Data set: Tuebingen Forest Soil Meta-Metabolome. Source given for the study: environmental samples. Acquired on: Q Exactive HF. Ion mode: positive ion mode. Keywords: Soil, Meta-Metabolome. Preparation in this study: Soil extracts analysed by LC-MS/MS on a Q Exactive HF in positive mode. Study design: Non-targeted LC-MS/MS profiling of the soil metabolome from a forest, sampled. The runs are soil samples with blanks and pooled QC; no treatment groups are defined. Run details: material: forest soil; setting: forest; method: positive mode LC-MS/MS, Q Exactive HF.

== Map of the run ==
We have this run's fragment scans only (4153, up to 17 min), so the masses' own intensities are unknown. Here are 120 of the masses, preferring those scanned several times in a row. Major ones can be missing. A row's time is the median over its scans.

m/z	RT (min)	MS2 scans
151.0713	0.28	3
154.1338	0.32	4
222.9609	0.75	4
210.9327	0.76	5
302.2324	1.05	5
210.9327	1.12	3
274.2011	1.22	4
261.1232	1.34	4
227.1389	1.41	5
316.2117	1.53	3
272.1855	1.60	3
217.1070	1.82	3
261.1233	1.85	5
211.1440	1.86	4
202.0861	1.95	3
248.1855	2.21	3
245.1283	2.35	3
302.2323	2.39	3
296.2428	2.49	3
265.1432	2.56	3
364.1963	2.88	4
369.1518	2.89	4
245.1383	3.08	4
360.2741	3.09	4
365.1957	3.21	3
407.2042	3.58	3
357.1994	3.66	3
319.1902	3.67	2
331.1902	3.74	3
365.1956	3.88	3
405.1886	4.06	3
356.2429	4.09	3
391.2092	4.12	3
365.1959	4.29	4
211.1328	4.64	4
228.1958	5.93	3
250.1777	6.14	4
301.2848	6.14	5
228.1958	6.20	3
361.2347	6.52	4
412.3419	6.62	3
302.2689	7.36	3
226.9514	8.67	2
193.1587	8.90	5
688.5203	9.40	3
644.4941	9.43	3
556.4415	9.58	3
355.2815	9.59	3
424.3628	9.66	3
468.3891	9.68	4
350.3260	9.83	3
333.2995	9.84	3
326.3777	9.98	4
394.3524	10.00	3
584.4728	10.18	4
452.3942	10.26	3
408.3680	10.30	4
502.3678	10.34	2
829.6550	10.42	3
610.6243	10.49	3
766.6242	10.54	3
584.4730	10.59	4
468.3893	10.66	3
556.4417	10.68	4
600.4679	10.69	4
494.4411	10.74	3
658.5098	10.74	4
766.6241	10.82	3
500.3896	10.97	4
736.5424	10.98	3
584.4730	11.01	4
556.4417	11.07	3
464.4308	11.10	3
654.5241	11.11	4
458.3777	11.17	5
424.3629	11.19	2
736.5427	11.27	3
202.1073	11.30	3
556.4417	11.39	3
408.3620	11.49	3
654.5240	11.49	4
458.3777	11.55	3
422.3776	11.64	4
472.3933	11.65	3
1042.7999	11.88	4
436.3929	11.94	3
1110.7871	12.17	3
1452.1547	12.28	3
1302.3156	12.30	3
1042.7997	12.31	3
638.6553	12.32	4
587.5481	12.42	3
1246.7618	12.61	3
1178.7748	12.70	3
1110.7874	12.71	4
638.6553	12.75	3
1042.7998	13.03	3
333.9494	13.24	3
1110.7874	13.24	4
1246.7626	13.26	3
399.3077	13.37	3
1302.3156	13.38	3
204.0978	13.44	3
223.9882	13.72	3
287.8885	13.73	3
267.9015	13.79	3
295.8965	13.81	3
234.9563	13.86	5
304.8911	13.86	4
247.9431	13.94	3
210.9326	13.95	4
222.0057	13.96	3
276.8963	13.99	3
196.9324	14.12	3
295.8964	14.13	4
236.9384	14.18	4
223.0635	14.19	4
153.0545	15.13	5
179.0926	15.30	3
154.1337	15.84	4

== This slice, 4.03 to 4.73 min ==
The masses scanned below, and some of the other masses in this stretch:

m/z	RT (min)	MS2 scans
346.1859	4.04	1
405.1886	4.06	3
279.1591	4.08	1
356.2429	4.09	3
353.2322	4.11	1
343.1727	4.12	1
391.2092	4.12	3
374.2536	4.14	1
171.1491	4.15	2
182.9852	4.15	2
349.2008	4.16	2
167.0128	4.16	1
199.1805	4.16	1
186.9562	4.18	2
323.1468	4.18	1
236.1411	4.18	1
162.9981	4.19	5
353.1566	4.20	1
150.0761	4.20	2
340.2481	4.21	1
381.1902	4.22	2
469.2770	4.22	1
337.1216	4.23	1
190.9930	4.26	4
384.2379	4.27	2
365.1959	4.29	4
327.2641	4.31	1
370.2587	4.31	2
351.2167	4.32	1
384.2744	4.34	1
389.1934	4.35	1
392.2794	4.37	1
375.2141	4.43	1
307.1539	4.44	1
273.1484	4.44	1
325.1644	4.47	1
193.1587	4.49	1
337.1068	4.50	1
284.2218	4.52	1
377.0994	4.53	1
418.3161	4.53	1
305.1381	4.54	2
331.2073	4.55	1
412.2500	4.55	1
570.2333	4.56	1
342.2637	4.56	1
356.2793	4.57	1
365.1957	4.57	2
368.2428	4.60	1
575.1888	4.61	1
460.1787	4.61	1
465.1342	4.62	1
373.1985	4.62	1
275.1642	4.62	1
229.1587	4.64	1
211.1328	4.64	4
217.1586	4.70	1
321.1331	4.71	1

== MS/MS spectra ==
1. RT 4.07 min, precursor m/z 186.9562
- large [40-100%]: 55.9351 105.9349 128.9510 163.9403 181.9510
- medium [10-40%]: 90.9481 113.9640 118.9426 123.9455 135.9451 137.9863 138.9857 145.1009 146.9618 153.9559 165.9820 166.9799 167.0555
Reads as inorganic or metal-containing ion.

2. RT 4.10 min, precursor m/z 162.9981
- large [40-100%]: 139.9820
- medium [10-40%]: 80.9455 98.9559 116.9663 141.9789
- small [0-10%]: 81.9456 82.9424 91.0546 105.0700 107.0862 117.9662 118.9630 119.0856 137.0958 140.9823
Reads as inorganic or metal-containing ion.

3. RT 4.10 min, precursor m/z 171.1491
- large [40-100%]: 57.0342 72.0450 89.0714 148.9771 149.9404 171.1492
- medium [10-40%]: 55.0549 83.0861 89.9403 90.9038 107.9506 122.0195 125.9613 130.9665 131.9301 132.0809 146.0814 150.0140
C9H19N2O+; most likely C9H18N2O as [M+H]+. No structure assigned. Much of the strong signal is not assigned to this ion.

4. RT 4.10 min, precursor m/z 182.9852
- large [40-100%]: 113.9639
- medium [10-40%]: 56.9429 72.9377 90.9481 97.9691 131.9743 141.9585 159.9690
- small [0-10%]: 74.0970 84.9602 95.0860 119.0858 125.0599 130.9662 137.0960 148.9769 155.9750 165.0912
Reads as inorganic or metal-containing ion.

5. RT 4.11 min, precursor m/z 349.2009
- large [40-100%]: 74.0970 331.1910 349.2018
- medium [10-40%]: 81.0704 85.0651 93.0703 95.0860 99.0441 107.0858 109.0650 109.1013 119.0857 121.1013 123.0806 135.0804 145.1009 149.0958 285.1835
C20H29O5+; most likely C20H28O5 as [M+H]+. No structure assigned.
Annotated peaks: 81.0704 C6H9+; 85.0651 C5H9O+; 93.0703 C7H9+; 95.0860 C7H11+; 99.0441 C5H7O2+; 107.0858 C8H11+; 109.0650 C7H9O+; 109.1013 C8H13+; 119.0857 C9H11+; 121.1013 C9H13+; 123.0806 C8H11O+; 135.0804 C9H11O+; 145.1009 C11H13+; 149.0958 C10H13O+; 331.1910 C20H27O4+ loss of H2O; 349.2018 precursor

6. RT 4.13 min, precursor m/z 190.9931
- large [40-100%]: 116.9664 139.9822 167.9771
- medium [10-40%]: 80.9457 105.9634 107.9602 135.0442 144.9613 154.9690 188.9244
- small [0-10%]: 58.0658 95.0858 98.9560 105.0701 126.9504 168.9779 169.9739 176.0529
Reads as inorganic or metal-containing ion.

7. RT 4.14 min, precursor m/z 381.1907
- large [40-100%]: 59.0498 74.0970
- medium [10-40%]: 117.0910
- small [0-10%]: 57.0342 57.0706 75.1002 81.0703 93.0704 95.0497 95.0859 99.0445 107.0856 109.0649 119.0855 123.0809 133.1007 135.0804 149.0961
C20H29O7+; most likely C20H28O7 as [M+H]+. No structure assigned. Much of the strong signal is not assigned to this ion.

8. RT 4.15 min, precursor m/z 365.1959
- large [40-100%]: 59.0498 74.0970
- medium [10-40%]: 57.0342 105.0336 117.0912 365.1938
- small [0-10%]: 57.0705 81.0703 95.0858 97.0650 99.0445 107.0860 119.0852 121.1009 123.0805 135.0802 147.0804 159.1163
C20H29O6+; most likely C20H28O6 as [M+H]+. No structure assigned.
Annotated peaks: 57.0342 C3H5O+; 57.0705 C4H9+; 59.0498 C3H7O+; 81.0703 C6H9+; 95.0858 C7H11+; 97.0650 C6H9O+; 99.0445 C5H7O2+; 105.0336 C7H5O+; 107.0860 C8H11+; 117.0912 C6H13O2+; 119.0852 C9H11+; 121.1009 C9H13+; 123.0805 C8H11O+; 135.0802 C9H11O+; 147.0804 C10H11O+; 159.1163 C12H15+; 365.1938 precursor

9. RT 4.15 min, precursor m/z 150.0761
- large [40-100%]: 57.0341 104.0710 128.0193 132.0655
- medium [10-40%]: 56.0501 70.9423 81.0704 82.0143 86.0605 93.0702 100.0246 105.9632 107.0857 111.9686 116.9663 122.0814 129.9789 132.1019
C5H12NO4+; most likely C5H11NO4 as [M+H]+. No structure assigned. Much of the strong signal is not assigned to this ion.

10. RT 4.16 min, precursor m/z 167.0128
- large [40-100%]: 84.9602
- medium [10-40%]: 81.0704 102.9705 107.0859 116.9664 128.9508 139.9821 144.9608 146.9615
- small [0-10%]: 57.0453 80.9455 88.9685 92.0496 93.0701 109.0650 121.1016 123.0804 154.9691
Reads as inorganic or metal-containing ion. This scan alone may not settle the call.

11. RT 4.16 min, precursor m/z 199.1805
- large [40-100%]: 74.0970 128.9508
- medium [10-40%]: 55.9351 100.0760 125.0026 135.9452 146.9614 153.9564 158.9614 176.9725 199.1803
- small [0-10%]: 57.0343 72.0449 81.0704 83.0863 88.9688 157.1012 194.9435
C11H23N2O+; most likely C11H22N2O as [M+H]+. No structure assigned. Much of the strong signal is not assigned to this ion.

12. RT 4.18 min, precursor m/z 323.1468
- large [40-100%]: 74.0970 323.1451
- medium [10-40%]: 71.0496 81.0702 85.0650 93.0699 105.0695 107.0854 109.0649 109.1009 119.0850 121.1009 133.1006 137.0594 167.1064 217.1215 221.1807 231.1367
By mass alone: 109.0649 C7H9O+, 107.0854 C8H11+, 93.0699 C7H9+, 85.0650 C5H9O+, 81.0702 C6H9+, 74.0970 C4H12N+, 71.0496 C4H7O+.

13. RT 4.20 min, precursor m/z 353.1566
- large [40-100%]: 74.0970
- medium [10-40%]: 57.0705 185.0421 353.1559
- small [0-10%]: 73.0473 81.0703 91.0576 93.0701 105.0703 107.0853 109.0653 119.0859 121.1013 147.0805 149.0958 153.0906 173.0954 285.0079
By mass alone: 147.0805 C10H11O+, 121.1013 C9H13+, 119.0859 C9H11+, 109.0653 C7H9O+, 107.0853 C8H11+, 105.0703 C8H9+, 93.0701 C7H9+, 81.0703 C6H9+, 74.0970 C4H12N+.

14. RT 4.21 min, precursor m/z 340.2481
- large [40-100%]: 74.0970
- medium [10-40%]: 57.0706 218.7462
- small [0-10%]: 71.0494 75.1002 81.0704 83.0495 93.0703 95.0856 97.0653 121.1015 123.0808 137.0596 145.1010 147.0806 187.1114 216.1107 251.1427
Ion formula C19H34NO4+; adduct and structure open.
Annotated peaks: 57.0706 C4H9+; 81.0704 C6H9+; 95.0856 C7H11+; 97.0653 C6H9O+; 137.0596 C8H9O2+; 147.0806 C10H11O+; 187.1114 C13H15O+

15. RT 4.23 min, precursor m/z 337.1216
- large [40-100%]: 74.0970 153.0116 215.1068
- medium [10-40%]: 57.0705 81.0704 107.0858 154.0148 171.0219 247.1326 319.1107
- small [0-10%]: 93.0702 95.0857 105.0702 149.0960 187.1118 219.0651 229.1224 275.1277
By mass alone: 149.0960 C10H13O+, 107.0858 C8H11+, 105.0702 C8H9+, 95.0857 C7H11+, 93.0702 C7H9+, 81.0704 C6H9+, 74.0970 C4H12N+.

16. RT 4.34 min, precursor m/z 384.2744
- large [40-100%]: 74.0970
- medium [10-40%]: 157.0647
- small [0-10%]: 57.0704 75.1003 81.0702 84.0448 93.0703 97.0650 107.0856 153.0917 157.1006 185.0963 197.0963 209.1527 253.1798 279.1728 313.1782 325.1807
Best ion formula, uncertain: C21H38NO5+.
Annotated peaks: 57.0704 C4H9+; 107.0856 C8H11+; 157.0647 C11H9O+; 185.0963 C13H13O+

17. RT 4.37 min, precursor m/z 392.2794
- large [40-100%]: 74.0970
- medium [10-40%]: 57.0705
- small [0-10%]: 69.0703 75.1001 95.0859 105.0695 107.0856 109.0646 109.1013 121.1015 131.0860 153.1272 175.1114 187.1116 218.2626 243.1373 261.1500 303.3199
C23H38NO4+; most likely C23H37NO4 as [M+H]+. No structure assigned.
Annotated peaks: 57.0705 C4H9+; 74.0970 C4H12N+; 95.0859 C7H11+; 109.1013 C8H13+; 187.1116 C13H15O+
Possible structures for C23H37NO4 [M+H]+ (probability): CCN(CC)C(=O)C1CCC2C3CCC(=O)C(C)(CCC(=O)O)C3CCC12C, p=20%; methyl 4-[11-(butylamino)-11-oxoundecoxy]benzoate, CCCCNC(=O)CCCCCCCCCCOc1ccc(C(=O)OC)cc1, p=13%; not listed, p=67%

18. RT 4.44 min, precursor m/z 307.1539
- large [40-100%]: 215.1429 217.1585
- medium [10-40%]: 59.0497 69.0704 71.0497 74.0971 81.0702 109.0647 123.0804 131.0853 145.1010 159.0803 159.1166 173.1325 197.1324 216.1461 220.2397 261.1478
C17H23O5+; most likely C17H22O5 as [M+H]+. No structure assigned.
Annotated peaks: 59.0497 C3H7O+; 69.0704 C5H9+; 71.0497 C4H7O+; 81.0702 C6H9+; 109.0647 C7H9O+; 123.0804 C8H11O+; 131.0853 C10H11+; 145.1010 C11H13+; 159.0803 C11H11O+; 159.1166 C12H15+; 173.1325 C13H17+; 197.1324 C15H17+; 215.1429 C15H19O+ loss of C2H4O4; 217.1585 C15H21O+ loss of C2H2O4
Possible structures for C17H22O5 [M+H]+ (probability): Tenulin, CC1CC2OC(=O)C3(C)C2C(OC3(C)O)C2(C)C(=O)C=CC12, p=24%; CC1CCC23C4C(=O)OC2(C1)OC1OC(=O)C4C1(C)C3(C)C, p=8%; CC12C(=O)OC3CC4C(=O)CCCC4C4(CCC1(O)OC4)C32, p=5%; not listed, p=63%

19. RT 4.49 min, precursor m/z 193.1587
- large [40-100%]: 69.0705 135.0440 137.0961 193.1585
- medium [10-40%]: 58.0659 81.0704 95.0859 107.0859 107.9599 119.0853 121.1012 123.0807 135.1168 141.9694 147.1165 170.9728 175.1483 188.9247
Ion formula C13H21O+; adduct and structure open.
Annotated peaks: 69.0705 C5H9+; 81.0704 C6H9+; 95.0859 C7H11+ loss of C6H10O; 107.0859 C8H11+ loss of C5H10O; 119.0853 C9H11+ loss of C4H10O; 121.1012 C9H13+ loss of C4H8O; 123.0807 C8H11O+ loss of C5H10; 135.1168 C10H15+ loss of C3H6O; 137.0961 C9H13O+ loss of C4H8; 147.1165 C11H15+ loss of C2H6O; 175.1483 C13H19+ loss of H2O; 193.1585 precursor
Possible structures for C13H20O [M+H]+ (probability): 5,8-Megastigmadien-4-one, CC=CCC1=C(C)C(=O)CCC1(C)C, p=20%; Myrac aldehyde, CC(C)=CCCC1=CCC(C=O)CC1, p=15%; 4-[(E)-4-methylpent-2-enyl]cyclohex-3-ene-1-carbaldehyde, CC(C)C=CCC1=CCC(C=O)CC1, p=9%; not listed, p=56%

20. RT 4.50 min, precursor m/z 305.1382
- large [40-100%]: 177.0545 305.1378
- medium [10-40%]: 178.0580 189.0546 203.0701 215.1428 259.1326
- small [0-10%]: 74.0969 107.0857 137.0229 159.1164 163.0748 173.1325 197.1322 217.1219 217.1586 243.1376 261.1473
C17H21O5+; most likely C17H20O5 as [M+H]+. No structure assigned.
Annotated peaks: 107.0857 C8H11+; 137.0229 C7H5O3+; 159.1164 C12H15+; 173.1325 C13H17+; 177.0545 C10H9O3+; 189.0546 C11H9O3+; 197.1322 C15H17+; 203.0701 C12H11O3+; 215.1428 C15H19O+ loss of C2H2O4; 217.1219 C14H17O2+ loss of C3H4O3; 217.1586 C15H21O+ loss of C2O4; 243.1376 C16H19O2+ loss of CH2O3; 259.1326 C16H19O3+ loss of CH2O2; 305.1378 precursor
Possible structures for C17H20O5 [M+H]+ (probability): CC1(C(=O)O)CCCC2(C)c3ccc(O)c(O)c3C(=O)CC12 (in silico), p=9%; CC1(C(=O)O)CCCC2(C)c3cc(O)c(O)cc3C(=O)CC12 (in silico), p=3%; not listed, p=88%

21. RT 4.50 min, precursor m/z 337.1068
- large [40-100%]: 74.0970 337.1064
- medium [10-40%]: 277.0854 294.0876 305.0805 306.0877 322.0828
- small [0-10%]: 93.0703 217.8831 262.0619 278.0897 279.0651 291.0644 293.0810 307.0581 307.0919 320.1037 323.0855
C20H17O5+; most likely C20H16O5 as [M+H]+. No structure assigned.

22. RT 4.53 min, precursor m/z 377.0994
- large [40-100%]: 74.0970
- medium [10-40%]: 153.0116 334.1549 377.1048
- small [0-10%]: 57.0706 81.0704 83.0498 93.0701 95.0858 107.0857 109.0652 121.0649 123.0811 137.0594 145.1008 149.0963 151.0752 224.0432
By mass alone: 149.0963 C10H13O+, 123.0811 C8H11O+, 121.0649 C8H9O+, 109.0652 C7H9O+, 107.0857 C8H11+, 95.0858 C7H11+, 93.0701 C7H9+, 83.0498 C5H7O+, 81.0704 C6H9+, 74.0970 C4H12N+.

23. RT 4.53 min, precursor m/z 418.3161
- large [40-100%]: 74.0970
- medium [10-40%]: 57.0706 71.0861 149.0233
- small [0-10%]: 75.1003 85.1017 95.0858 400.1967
Ion formula C22H44NO6+; adduct and structure open.
Annotated peaks: 57.0706 C4H9+; 71.0861 C5H11+; 74.0970 C4H12N+; 85.1017 C6H13+; 149.0233 C8H5O3+

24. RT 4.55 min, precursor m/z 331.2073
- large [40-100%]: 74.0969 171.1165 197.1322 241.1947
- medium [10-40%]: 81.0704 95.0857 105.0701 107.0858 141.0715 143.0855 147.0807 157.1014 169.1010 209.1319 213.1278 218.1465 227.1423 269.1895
By mass alone: 157.1014 C12H13+, 143.0855 C11H11+, 107.0858 C8H11+, 105.0701 C8H9+, 95.0857 C7H11+, 81.0704 C6H9+, 74.0969 C4H12N+.

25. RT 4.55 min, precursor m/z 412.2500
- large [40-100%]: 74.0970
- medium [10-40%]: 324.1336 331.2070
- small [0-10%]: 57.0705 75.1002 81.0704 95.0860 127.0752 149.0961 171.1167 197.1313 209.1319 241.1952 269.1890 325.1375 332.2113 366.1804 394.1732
By mass alone: 74.0970 C4H12N+, 57.0705 C4H9+.

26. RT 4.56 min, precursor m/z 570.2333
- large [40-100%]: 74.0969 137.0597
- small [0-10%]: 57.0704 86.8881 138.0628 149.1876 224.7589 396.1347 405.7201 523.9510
Ion formula C30H36NO10+; adduct and structure open. This scan alone may not settle the call.
Annotated peaks: 57.0704 C4H9+; 137.0597 C8H9O2+

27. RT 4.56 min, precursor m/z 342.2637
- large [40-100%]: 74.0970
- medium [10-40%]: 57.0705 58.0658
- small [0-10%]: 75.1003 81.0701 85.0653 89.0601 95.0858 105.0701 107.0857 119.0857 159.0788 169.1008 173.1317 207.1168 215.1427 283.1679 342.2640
Ion formula C19H36NO4+; adduct and structure open.
Annotated peaks: 57.0705 C4H9+; 58.0658 C3H8N+; 74.0970 C4H12N+; 81.0701 C6H9+; 85.0653 C5H9O+; 95.0858 C7H11+; 107.0857 C8H11+; 342.2640 precursor

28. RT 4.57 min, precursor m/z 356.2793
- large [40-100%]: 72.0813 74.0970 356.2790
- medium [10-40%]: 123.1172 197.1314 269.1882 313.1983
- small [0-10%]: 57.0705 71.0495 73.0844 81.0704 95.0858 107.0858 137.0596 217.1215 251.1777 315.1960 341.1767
C20H38NO4+; most likely C20H37NO4 as [M+H]+. No structure assigned.
Annotated peaks: 57.0705 C4H9+; 71.0495 C4H7O+; 72.0813 C4H10N+; 74.0970 C4H12N+; 81.0704 C6H9+; 95.0858 C7H11+; 107.0858 C8H11+; 123.1172 C9H15+; 137.0596 C8H9O2+; 356.2790 precursor
Possible structures for C20H37NO4 [M+H]+ (probability): COC(=O)CCCCCCCC(=O)OC1CC(C)(C)N(C)C(C)(C)C1, p=38%; CN1C(C)(C)CC(OC(=O)CCCCCCCCC(=O)O)CC1(C)C, p=16%; not listed, p=46%

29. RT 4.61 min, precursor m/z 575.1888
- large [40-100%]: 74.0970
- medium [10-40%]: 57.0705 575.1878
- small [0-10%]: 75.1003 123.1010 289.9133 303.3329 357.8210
Ion formula C30H32NaO10+; adduct and structure open. This ion alone may not settle the call. Much of the strong signal is not assigned to this ion.

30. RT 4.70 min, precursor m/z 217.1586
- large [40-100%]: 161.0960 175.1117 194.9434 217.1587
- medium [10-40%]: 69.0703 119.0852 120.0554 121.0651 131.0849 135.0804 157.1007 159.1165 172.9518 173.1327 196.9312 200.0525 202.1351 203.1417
Ion formula C15H21O+; adduct and structure open.
Annotated peaks: 69.0703 C5H9+; 119.0852 C9H11+ loss of C6H10O; 121.0651 C8H9O+ loss of C7H12; 131.0849 C10H11+ loss of C5H10O; 135.0804 C9H11O+ loss of C6H10; 157.1007 C12H13+ loss of C3H8O; 159.1165 C12H15+ loss of C3H6O; 161.0960 C11H13O+ loss of C4H8; 173.1327 C13H17+ loss of C2H4O; 175.1117 C12H15O+ loss of C3H6; 202.1351 C14H18O+•; 217.1587 precursor
Possible structures for C15H20O [M+H]+ (probability): Atractylon, C=C1CCCC2(C)Cc3occ(C)c3CC12, p=15%; CC1C=C2C(=O)C3(C)C=CC(C)(C)C3C2C1, p=4%; not listed, p=81%

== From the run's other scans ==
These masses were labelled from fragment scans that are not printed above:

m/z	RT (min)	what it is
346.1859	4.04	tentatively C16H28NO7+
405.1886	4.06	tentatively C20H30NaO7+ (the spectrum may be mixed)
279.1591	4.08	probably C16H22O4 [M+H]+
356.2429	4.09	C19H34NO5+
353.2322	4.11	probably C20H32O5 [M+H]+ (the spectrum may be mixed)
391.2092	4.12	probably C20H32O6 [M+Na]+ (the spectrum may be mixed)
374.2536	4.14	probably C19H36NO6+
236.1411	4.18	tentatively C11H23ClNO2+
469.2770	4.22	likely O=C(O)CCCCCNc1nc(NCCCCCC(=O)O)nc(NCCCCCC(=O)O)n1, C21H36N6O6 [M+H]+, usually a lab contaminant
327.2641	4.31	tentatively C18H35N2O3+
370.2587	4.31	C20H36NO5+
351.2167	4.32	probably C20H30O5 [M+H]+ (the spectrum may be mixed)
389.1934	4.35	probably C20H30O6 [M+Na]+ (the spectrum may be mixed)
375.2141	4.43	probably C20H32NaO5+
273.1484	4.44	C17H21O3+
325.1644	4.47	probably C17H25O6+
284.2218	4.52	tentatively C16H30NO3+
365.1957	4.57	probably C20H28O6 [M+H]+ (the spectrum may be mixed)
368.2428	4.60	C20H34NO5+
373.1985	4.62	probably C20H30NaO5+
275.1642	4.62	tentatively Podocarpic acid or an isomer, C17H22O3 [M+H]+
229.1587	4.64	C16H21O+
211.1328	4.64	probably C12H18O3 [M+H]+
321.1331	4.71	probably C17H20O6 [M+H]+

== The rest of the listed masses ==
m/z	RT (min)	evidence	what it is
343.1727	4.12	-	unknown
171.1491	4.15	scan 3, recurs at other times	probably C9H18N2O [M+H]+ (the spectrum may be mixed) (perhaps background, or a peak's tail)
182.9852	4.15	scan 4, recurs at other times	probably an inorganic or metal-containing ion (perhaps background, or a peak's tail)
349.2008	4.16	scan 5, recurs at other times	probably C20H28O5 [M+H]+ (perhaps background, or a peak's tail)
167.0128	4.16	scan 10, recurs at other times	probably an inorganic or metal-containing ion (perhaps background, or a peak's tail)
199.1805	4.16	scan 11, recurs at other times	probably C11H22N2O [M+H]+ (the spectrum may be mixed) (perhaps background, or a peak's tail)
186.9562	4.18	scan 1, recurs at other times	probably an inorganic or metal-containing ion (perhaps background, or a peak's tail)
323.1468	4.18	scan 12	unknown
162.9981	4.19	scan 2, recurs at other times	probably an inorganic or metal-containing ion (perhaps background, or a peak's tail)
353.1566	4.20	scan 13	unknown
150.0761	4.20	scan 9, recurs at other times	probably C5H11NO4 [M+H]+ (the spectrum may be mixed) (perhaps background, or a peak's tail)
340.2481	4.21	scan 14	C19H34NO4+
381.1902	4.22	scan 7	probably C20H28O7 [M+H]+ (the spectrum may be mixed)
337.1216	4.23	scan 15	unknown
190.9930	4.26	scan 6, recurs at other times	probably an inorganic or metal-containing ion (perhaps background, or a peak's tail)
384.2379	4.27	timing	probably [M+NH4]+ of the molecule that gives 389.1934 (C20H30O6)
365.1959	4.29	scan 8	probably C20H28O6 [M+H]+
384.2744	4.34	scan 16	tentatively C21H38NO5+
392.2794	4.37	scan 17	probably C23H37NO4 [M+H]+
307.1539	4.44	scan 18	probably C17H22O5 [M+H]+
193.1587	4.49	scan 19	C13H21O+
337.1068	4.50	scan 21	probably C20H16O5 [M+H]+
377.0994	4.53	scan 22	unknown
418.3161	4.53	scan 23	C22H44NO6+
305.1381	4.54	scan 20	probably C17H20O5 [M+H]+
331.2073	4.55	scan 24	unknown
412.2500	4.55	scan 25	unknown
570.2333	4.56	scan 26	probably C30H36NO10+
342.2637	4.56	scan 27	C19H36NO4+
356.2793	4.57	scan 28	probably C20H37NO4 [M+H]+
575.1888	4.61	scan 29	probably C30H32NaO10+ (the spectrum may be mixed)
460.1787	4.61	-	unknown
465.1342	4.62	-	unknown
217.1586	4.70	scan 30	C15H21O+

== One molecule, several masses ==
- At 4.35 min, 2 masses probably come from one molecule, C20H30O6: 389.1934 [M+Na]+ and 384.2379 [M+NH4]+.